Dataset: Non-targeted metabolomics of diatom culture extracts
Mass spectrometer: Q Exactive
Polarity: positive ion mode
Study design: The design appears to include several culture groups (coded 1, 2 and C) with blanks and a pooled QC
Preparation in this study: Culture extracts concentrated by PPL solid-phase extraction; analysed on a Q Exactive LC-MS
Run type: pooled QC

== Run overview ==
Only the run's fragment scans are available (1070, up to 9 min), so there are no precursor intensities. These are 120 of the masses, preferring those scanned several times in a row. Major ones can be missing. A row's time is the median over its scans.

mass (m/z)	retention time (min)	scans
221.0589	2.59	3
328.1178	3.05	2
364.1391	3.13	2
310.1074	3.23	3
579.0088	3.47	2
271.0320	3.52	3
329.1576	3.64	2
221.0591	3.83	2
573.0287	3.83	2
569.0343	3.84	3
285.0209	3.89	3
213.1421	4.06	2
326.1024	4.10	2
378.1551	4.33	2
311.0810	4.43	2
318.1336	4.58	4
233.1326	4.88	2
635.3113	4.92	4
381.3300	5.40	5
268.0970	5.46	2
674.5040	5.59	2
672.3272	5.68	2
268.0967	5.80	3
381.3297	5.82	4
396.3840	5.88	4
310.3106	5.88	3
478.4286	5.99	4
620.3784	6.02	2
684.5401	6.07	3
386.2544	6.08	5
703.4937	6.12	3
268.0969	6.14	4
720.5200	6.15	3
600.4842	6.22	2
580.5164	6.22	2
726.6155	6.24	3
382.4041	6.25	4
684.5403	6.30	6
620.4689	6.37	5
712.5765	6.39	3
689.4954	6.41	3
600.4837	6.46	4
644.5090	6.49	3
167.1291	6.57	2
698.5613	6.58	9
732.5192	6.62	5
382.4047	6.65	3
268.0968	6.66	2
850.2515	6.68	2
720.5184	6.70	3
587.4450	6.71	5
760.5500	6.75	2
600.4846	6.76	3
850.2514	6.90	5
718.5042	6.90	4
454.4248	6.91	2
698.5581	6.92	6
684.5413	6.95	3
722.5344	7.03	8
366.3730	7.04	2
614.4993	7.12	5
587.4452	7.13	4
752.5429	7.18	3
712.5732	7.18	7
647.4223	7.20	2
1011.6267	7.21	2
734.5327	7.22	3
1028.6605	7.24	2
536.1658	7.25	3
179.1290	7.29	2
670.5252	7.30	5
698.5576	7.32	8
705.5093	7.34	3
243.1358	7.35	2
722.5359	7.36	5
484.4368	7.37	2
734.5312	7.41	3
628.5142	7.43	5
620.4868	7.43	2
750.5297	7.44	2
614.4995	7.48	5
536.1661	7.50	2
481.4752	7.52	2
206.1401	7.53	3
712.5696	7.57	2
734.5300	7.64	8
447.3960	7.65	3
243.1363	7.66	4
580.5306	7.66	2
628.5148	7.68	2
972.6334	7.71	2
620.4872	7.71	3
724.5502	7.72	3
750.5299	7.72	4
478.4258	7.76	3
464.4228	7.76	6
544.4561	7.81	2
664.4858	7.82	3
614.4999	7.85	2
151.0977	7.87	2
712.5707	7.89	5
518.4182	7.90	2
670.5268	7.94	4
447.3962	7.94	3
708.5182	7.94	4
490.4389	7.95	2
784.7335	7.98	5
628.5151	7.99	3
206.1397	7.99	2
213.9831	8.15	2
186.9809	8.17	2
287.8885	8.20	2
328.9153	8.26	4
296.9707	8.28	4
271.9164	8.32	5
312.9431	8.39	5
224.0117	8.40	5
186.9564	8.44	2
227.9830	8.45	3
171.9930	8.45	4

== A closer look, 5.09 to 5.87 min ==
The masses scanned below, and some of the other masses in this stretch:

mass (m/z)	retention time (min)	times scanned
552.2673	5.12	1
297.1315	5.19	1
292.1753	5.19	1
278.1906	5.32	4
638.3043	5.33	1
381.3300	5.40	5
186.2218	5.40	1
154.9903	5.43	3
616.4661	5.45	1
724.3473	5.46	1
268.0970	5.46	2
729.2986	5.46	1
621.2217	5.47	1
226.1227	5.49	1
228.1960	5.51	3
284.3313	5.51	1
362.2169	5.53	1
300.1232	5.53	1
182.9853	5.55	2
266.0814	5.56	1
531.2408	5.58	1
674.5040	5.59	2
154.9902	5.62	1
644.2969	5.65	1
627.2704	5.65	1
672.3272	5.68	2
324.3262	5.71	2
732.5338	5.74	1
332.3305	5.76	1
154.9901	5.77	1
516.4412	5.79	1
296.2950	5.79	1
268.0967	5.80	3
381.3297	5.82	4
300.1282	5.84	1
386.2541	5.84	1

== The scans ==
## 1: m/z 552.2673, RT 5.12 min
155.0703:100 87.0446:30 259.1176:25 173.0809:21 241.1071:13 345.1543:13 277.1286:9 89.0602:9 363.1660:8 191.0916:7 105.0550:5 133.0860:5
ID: Likely CC(O)CC(=O)OC(C)CC(=O)OC(C)CC(=O)OC(C)CC(=O)OC(C)CC(=O)OC(C)CC(=O)O (C24H38O13, [M+NH4]+). Estimated probability 0.76.
Ranked candidates for C24H38O13 [M+NH4]+:
- 0.76 CC(O)CC(=O)OC(C)CC(=O)OC(C)CC(=O)OC(C)CC(=O)OC(C)CC(=O)OC(C)CC(=O)O
- 0.24 none of these
Assigned peaks:
- 87.0446 = C4H7O2+
- 89.0602 = C4H9O2+
- 105.0550 = C4H9O3+
- 133.0860 = C6H13O3+
- 155.0703 = C8H11O3+
- 173.0809 = C8H13O4+
- 191.0916 = C8H15O5+
- 241.1071 = C12H17O5+
- 259.1176 = C12H19O6+
- 277.1286 = C12H21O7+
- 345.1543 = C16H25O8+
- 363.1660 = C16H27O9+

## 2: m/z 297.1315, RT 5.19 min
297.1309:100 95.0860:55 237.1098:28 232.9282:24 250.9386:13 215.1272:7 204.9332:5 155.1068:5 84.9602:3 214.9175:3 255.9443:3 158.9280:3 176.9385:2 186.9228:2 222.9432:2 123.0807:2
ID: Ion C13H22NaO6+, likely [M+Na]+ of C13H22O6; structure open. Estimated probability 0.99. Class: Carboxylic acids and derivatives.
Ranked candidates for C13H22O6 [M+Na]+:
- 0.14 2,2-bis(acetyloxymethyl)pentyl acetate, CCCC(COC(C)=O)(COC(C)=O)COC(C)=O
- 0.06 4,7-diacetyloxyheptyl acetate, CC(=O)OCCCC(CCCOC(C)=O)OC(C)=O
- 0.06 (3,5-diacetyloxy-2,4-dimethylpentyl) acetate, CC(=O)OCC(C)C(OC(C)=O)C(C)COC(C)=O
- 0.06 CCCCC(OC(C)=O)C(COC(C)=O)OC(C)=O (in silico)
- 0.68 none of these
Assigned peaks:
- 95.0860 = C7H11+
- 155.1068 = C9H15O2+
- 237.1098 = C11H18NaO4+
- 297.1309 = precursor

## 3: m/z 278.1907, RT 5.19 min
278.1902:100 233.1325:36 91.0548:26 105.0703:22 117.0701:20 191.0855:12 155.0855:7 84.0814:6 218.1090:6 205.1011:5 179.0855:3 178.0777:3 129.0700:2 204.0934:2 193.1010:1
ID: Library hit: Amitriptyline; C20H23N; [M+H]+; CN(C)CCC=C1c2ccccc2CCc2ccccc21.
Assigned peaks:
- 84.0814 = C5H10N+
- 91.0548 = C7H7+ benzyl/tropylium
- 105.0703 = C8H9+
- 117.0701 = C9H9+
- 129.0700 = C10H9+
- 155.0855 = C12H11+
- 179.0855 = C14H11+
- 191.0855 = C15H11+
- 193.1010 = C15H13+
- 205.1011 = C16H13+
- 218.1090 = C17H14+•
- 233.1325 = C18H17+
- 278.1902 = precursor

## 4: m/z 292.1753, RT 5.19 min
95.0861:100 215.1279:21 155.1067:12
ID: Appears at about the same time as scan 2, and together they fit one molecule, C13H22O6, as [M+Na]+ there and [M+NH4]+ here. So this ion is probably C13H26NO6+.
Assigned peaks:
- 95.0861 = C7H11+
- 155.1067 = C9H15O2+
- 215.1279 = C11H19O4+

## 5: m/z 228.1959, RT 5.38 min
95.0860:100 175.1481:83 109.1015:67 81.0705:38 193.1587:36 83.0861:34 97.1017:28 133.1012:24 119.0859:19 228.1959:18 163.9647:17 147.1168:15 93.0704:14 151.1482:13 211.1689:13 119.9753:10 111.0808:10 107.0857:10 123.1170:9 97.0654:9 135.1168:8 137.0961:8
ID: Ion formula C13H26NO2+; adduct and structure open. Estimated probability 1.00. Class: Fatty Acyls.
Assigned peaks:
- 81.0705 = C6H9+
- 83.0861 = C6H11+
- 93.0704 = C7H9+
- 95.0860 = C7H11+
- 97.0654 = C6H9O+
- 97.1017 = C7H13+
- 107.0857 = C8H11+
- 109.1015 = C8H13+
- 111.0808 = C7H11O+
- 119.0859 = C9H11+
- 123.1170 = C9H15+
- 133.1012 = C10H13+
- 135.1168 = C10H15+
- 147.1168 = C11H15+
- 151.1482 = C11H19+
- 175.1481 = C13H19+
- 193.1587 = C13H21O+
- 211.1689 = C13H23O2+
- 228.1959 = precursor

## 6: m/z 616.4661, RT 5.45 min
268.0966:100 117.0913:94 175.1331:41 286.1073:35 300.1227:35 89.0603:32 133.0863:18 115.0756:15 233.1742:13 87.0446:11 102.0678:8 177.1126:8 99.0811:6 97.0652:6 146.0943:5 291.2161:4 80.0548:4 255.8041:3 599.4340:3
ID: Tentative composition C30H66NO11+. A better scan would help confirm this. Estimated probability 0.82.
Assigned peaks:
- 87.0446 = C4H7O2+
- 89.0603 = C4H9O2+
- 97.0652 = C6H9O+
- 99.0811 = C6H11O+
- 115.0756 = C6H11O2+
- 117.0913 = C6H13O2+
- 133.0863 = C6H13O3+
- 175.1331 = C9H19O3+
- 177.1126 = C8H17O4+
- 291.2161 = C15H31O5+

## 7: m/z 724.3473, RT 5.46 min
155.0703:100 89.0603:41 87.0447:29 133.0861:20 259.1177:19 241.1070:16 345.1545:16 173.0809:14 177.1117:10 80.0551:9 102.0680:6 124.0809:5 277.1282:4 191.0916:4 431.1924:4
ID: By mass alone: 89.0603 C4H9O2+, 87.0447 C4H7O2+. Often a marker: 89.0603 (polyethylene glycol unit); isomers are possible.

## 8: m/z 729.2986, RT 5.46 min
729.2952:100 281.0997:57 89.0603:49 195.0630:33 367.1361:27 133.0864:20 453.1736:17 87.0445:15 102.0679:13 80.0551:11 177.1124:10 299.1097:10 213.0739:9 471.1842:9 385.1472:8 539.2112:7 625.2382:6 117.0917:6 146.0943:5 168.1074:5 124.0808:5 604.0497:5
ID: Ion C32H50NaO17+, likely [M+Na]+ of C32H50O17; structure open. Estimated probability 0.99.
Ranked candidates for C32H50O17 [M+Na]+:
- 0.19 CC(O)CC(=O)OC(C)CC(=O)OC(C)CC(=O)OC(C)CC(=O)OC(C)CC(=O)OC(C)CC(=O)OC(C)CC(=O)OC(C)CC(=O)O (in silico)
- 0.81 none of these
Assigned peaks:
- 87.0445 = C4H7O2+
- 89.0603 = C4H9O2+
- 117.0917 = C6H13O2+
- 133.0864 = C6H13O3+
- 177.1124 = C8H17O4+
- 195.0630 = C8H12NaO4+
- 213.0739 = C8H14NaO5+
- 281.0997 = C12H18NaO6+
- 299.1097 = C12H20NaO7+
- 367.1361 = C16H24NaO8+
- 385.1472 = C16H26NaO9+
- 453.1736 = C20H30NaO10+
- 471.1842 = C20H32NaO11+
- 539.2112 = C24H36NaO12+
- 625.2382 = C26H41O17+
- 729.2952 = precursor

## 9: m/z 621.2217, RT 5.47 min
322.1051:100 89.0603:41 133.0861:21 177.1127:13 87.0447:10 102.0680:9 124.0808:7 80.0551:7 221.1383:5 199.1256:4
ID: Ion C34H34N2NaO8+, likely [2M+Na]+ of C17H17NO4; structure open. Another ion of the same compound would help confirm this. Estimated probability 0.90.
Assigned peaks:
- 87.0447 = C4H7O2+
- 322.1051 = C17H17NNaO4+

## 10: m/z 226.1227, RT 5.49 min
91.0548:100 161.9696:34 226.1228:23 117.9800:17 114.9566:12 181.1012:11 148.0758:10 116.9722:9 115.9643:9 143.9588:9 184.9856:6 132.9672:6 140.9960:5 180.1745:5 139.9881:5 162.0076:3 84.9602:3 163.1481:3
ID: Ion C15H16NO+, likely [M+H]+ of C15H15NO; structure open. Estimated probability 0.93.
Ranked candidates for C15H15NO [M+H]+:
- 0.24 N-Benzyl-2-phenylacetamide, O=C(Cc1ccccc1)NCc1ccccc1
- 0.06 N,N-dibenzylformamide, O=CN(Cc1ccccc1)Cc1ccccc1
- 0.70 none of these
Assigned peaks:
- 91.0548 = C7H7+
- 148.0758 = C9H10NO+
- 181.1012 = C14H13+
- 226.1228 = precursor

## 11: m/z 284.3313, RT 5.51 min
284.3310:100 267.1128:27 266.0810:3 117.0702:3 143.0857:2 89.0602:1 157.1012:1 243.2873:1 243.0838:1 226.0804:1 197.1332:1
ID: No annotation.

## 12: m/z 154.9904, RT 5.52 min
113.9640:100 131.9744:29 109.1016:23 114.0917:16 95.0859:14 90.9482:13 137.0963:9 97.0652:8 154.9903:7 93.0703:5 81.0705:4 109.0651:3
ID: Likely iron adduct ion: FeC4H7N2O+. Estimated probability 0.92.

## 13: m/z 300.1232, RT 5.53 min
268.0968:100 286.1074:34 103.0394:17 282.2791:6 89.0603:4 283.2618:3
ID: Elutes with scan 9, and together they fit one molecule, C17H17NO4, as [2M+Na]+ there and [M+H]+ here. That would make the ion C17H18NO4+.
Ranked candidates for C17H17NO4 [M+H]+:
- 0.17 COC(=O)c1cc2cc3c4c(c2oc1=O)CCCN4CCC3 (in silico)
- 0.08 COC(=O)c1cc2c([nH]c1=O)-c1cc(C)ccc1OCC2C
- 0.75 none of these
Assigned peaks:
- 103.0394 = C4H7O3+
- 268.0968 = C16H14NO3+
- 286.1074 = C16H16NO4+

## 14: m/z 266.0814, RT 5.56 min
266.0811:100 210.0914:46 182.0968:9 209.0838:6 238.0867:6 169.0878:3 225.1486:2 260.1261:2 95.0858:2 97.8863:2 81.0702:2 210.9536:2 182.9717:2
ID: Ion formula C16H12NO3+; adduct and structure open. Estimated probability 1.00.
Assigned peaks:
- 182.0968 = C13H12N+
- 209.0838 = C14H11NO+•
- 210.0914 = C14H12NO+
- 238.0867 = C15H12NO2+
- 266.0811 = precursor

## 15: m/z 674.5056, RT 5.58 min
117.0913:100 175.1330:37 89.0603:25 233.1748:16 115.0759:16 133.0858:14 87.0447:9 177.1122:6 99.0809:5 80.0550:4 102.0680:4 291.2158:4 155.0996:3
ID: Tentatively PPG (11), CC(O)COC(C)COC(C)COC(C)COC(C)COC(C)COC(C)COC(C)COC(C)COC(C)COC(C)CO (C33H68O12, [M+NH4]+). Estimated probability 0.69.
Ranked candidates for C33H68O12 [M+NH4]+:
- 0.69 PPG (11), CC(O)COC(C)COC(C)COC(C)COC(C)COC(C)COC(C)COC(C)COC(C)COC(C)COC(C)CO
- 0.31 none of these
Assigned peaks:
- 87.0447 = C4H7O2+
- 89.0603 = C4H9O2+
- 99.0809 = C6H11O+
- 115.0759 = C6H11O2+
- 117.0913 = C6H13O2+
- 133.0858 = C6H13O3+
- 175.1330 = C9H19O3+
- 177.1122 = C8H17O4+
- 233.1748 = C12H25O4+

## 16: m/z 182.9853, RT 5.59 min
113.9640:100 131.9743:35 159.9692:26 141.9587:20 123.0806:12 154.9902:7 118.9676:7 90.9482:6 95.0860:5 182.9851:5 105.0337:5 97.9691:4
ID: Reads as inorganic or metal-containing ion. A better scan would help confirm this. Estimated probability 0.78.

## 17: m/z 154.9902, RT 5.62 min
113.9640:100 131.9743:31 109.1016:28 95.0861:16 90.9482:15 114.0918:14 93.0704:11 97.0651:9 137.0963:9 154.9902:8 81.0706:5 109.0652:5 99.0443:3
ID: Likely iron adduct ion: FeC4H7N2O+. Estimated probability 0.92.

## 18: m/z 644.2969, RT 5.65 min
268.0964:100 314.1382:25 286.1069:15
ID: Ion formula C36H42N3O8+; adduct and structure open. Another ion of the same compound would help confirm this. Estimated probability 0.92.
Assigned peaks:
- 268.0964 = C16H14NO3+
- 286.1069 = C16H16NO4+
- 314.1382 = C18H20NO4+

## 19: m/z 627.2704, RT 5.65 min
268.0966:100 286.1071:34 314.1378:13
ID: Ion formula C36H39N2O8+; adduct and structure open. Estimated probability 0.99.
Assigned peaks:
- 268.0966 = C16H14NO3+
- 286.1071 = C16H16NO4+
- 314.1378 = C15H22O7+•

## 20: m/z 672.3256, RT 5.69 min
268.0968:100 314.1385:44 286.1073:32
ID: Ranked ion formulas (unconfirmed): C32H50NO14+ 0.18.

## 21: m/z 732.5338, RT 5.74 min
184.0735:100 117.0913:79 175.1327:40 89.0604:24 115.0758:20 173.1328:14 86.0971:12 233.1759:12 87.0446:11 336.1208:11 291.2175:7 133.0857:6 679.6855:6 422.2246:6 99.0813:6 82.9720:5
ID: By mass alone: 173.1328 C13H17+, 117.0913 C6H13O2+, 115.0758 C6H11O2+, 99.0813 C6H11O+, 89.0604 C4H9O2+, 87.0446 C4H7O2+, 86.0971 C5H12N+. Often a marker: 89.0604 (polyethylene glycol unit); isomers are possible.

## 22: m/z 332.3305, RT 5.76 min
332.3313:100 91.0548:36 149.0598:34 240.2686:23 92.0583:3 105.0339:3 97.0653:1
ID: Ion formula C23H42N+; adduct and structure open. Estimated probability 1.00.
Assigned peaks:
- 91.0548 = C7H7+
- 240.2686 = C16H34N+
- 332.3313 = precursor

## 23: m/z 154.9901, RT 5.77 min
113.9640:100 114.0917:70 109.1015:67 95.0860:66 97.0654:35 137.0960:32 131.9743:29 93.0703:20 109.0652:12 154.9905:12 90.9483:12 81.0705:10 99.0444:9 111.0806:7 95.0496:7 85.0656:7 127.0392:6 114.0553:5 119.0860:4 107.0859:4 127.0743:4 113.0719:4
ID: Likely iron adduct ion: FeC4H7N2O+. Estimated probability 0.92.

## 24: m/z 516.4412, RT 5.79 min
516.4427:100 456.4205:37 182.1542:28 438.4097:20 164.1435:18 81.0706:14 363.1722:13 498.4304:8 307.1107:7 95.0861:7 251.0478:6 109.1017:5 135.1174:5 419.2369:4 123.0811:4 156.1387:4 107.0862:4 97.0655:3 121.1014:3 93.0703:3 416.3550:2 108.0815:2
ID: Ion formula C33H58NO3+; adduct and structure open. Estimated probability 0.92.
Assigned peaks:
- 81.0706 = C6H9+
- 93.0703 = C7H9+
- 95.0861 = C7H11+
- 97.0655 = C6H9O+
- 107.0862 = C8H11+
- 108.0815 = C7H10N+
- 109.1017 = C8H13+
- 121.1014 = C9H13+
- 123.0811 = C8H11O+
- 135.1174 = C10H15+
- 156.1387 = C9H18NO+
- 164.1435 = C11H18N+
- 182.1542 = C11H20NO+
- 416.3550 = C27H46NO2+
- 438.4097 = C31H52N+
- 456.4205 = C31H54NO+
- 498.4304 = C33H56NO2+
- 516.4427 = precursor

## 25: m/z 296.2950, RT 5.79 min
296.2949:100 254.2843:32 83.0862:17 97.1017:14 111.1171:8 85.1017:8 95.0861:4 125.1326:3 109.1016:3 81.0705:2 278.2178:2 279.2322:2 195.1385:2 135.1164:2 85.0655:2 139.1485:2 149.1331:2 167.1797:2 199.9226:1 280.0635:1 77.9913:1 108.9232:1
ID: Ion formula C19H38NO+; adduct and structure open. Estimated probability 1.00.
Assigned peaks:
- 81.0705 = C6H9+
- 83.0862 = C6H11+
- 85.0655 = C5H9O+
- 85.1017 = C6H13+
- 95.0861 = C7H11+
- 97.1017 = C7H13+
- 109.1016 = C8H13+
- 111.1171 = C8H15+
- 125.1326 = C9H17+
- 135.1164 = C10H15+
- 139.1485 = C10H19+
- 149.1331 = C11H17+
- 167.1797 = C12H23+
- 254.2843 = C17H36N+
- 296.2949 = precursor

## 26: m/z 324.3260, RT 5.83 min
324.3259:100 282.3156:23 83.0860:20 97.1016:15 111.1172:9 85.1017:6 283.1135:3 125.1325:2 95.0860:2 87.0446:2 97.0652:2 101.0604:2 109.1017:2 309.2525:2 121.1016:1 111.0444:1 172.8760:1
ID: Best formula C21H41NO as [M+H]+; not identified further.
Assigned peaks:
- 83.0860 = C6H11+
- 85.1017 = C6H13+
- 95.0860 = C7H11+
- 97.0652 = C6H9O+
- 97.1016 = C7H13+
- 109.1017 = C8H13+
- 111.1172 = C8H15+
- 121.1016 = C9H13+
- 125.1325 = C9H17+
- 282.3156 = C19H40N+
- 324.3259 = precursor

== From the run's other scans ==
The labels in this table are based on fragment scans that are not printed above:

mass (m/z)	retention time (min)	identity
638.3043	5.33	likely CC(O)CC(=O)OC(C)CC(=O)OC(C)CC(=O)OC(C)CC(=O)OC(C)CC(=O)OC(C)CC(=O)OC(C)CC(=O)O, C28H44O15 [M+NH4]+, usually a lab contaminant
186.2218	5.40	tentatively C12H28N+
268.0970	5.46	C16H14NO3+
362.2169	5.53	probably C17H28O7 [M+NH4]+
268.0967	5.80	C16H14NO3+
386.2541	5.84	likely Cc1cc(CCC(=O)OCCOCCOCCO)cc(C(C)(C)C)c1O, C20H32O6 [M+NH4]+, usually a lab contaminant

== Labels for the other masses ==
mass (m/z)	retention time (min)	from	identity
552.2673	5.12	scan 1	likely CC(O)CC(=O)OC(C)CC(=O)OC(C)CC(=O)OC(C)CC(=O)OC(C)CC(=O)OC(C)CC(=O)O, C24H38O13 [M+NH4]+, usually a lab contaminant
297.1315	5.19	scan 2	probably C13H22O6 [M+Na]+
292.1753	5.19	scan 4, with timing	probably [M+NH4]+ of the molecule that gives 297.1315 (C13H22O6)
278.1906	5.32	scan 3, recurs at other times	putatively Amitriptyline, C20H23N [M+H]+ (perhaps background, or a peak's tail)
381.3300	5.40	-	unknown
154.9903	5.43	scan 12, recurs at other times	probably an iron adduct ion (perhaps background, or a peak's tail)
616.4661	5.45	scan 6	tentatively C30H66NO11+
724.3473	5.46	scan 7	unknown
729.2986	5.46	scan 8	probably C32H50O17 [M+Na]+
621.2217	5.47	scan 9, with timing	probably [2M+Na]+ of the molecule that gives 300.1232 (C17H17NO4)
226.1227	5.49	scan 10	probably C15H15NO [M+H]+
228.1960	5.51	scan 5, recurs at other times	C13H26NO2+ (perhaps background, or a peak's tail)
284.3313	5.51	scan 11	unknown
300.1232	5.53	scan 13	probably C17H17NO4 [M+H]+
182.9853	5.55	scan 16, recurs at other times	probably an inorganic or metal-containing ion (perhaps background, or a peak's tail)
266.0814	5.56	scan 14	C16H12NO3+
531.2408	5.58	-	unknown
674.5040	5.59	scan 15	tentatively PPG (11), C33H68O12 [M+NH4]+, usually a lab contaminant
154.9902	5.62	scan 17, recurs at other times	probably an iron adduct ion (perhaps background, or a peak's tail)
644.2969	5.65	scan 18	probably C36H42N3O8+
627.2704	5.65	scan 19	C36H39N2O8+
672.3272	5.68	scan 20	unknown
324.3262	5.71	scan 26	probably C21H41NO [M+H]+
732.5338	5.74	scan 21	unknown
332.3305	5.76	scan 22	C23H42N+
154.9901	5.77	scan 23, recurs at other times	probably an iron adduct ion (perhaps background, or a peak's tail)
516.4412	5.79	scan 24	C33H58NO3+
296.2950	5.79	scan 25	C19H38NO+
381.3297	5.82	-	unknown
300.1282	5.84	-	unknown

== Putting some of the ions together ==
- At 5.19 min, 2 masses probably come from one molecule, C13H22O6: 297.1315 [M+Na]+ and 292.1753 [M+NH4]+.
- At 5.53 min, 2 masses probably come from one molecule, C17H17NO4: 300.1232 [M+H]+ and 621.2217 [2M+Na]+.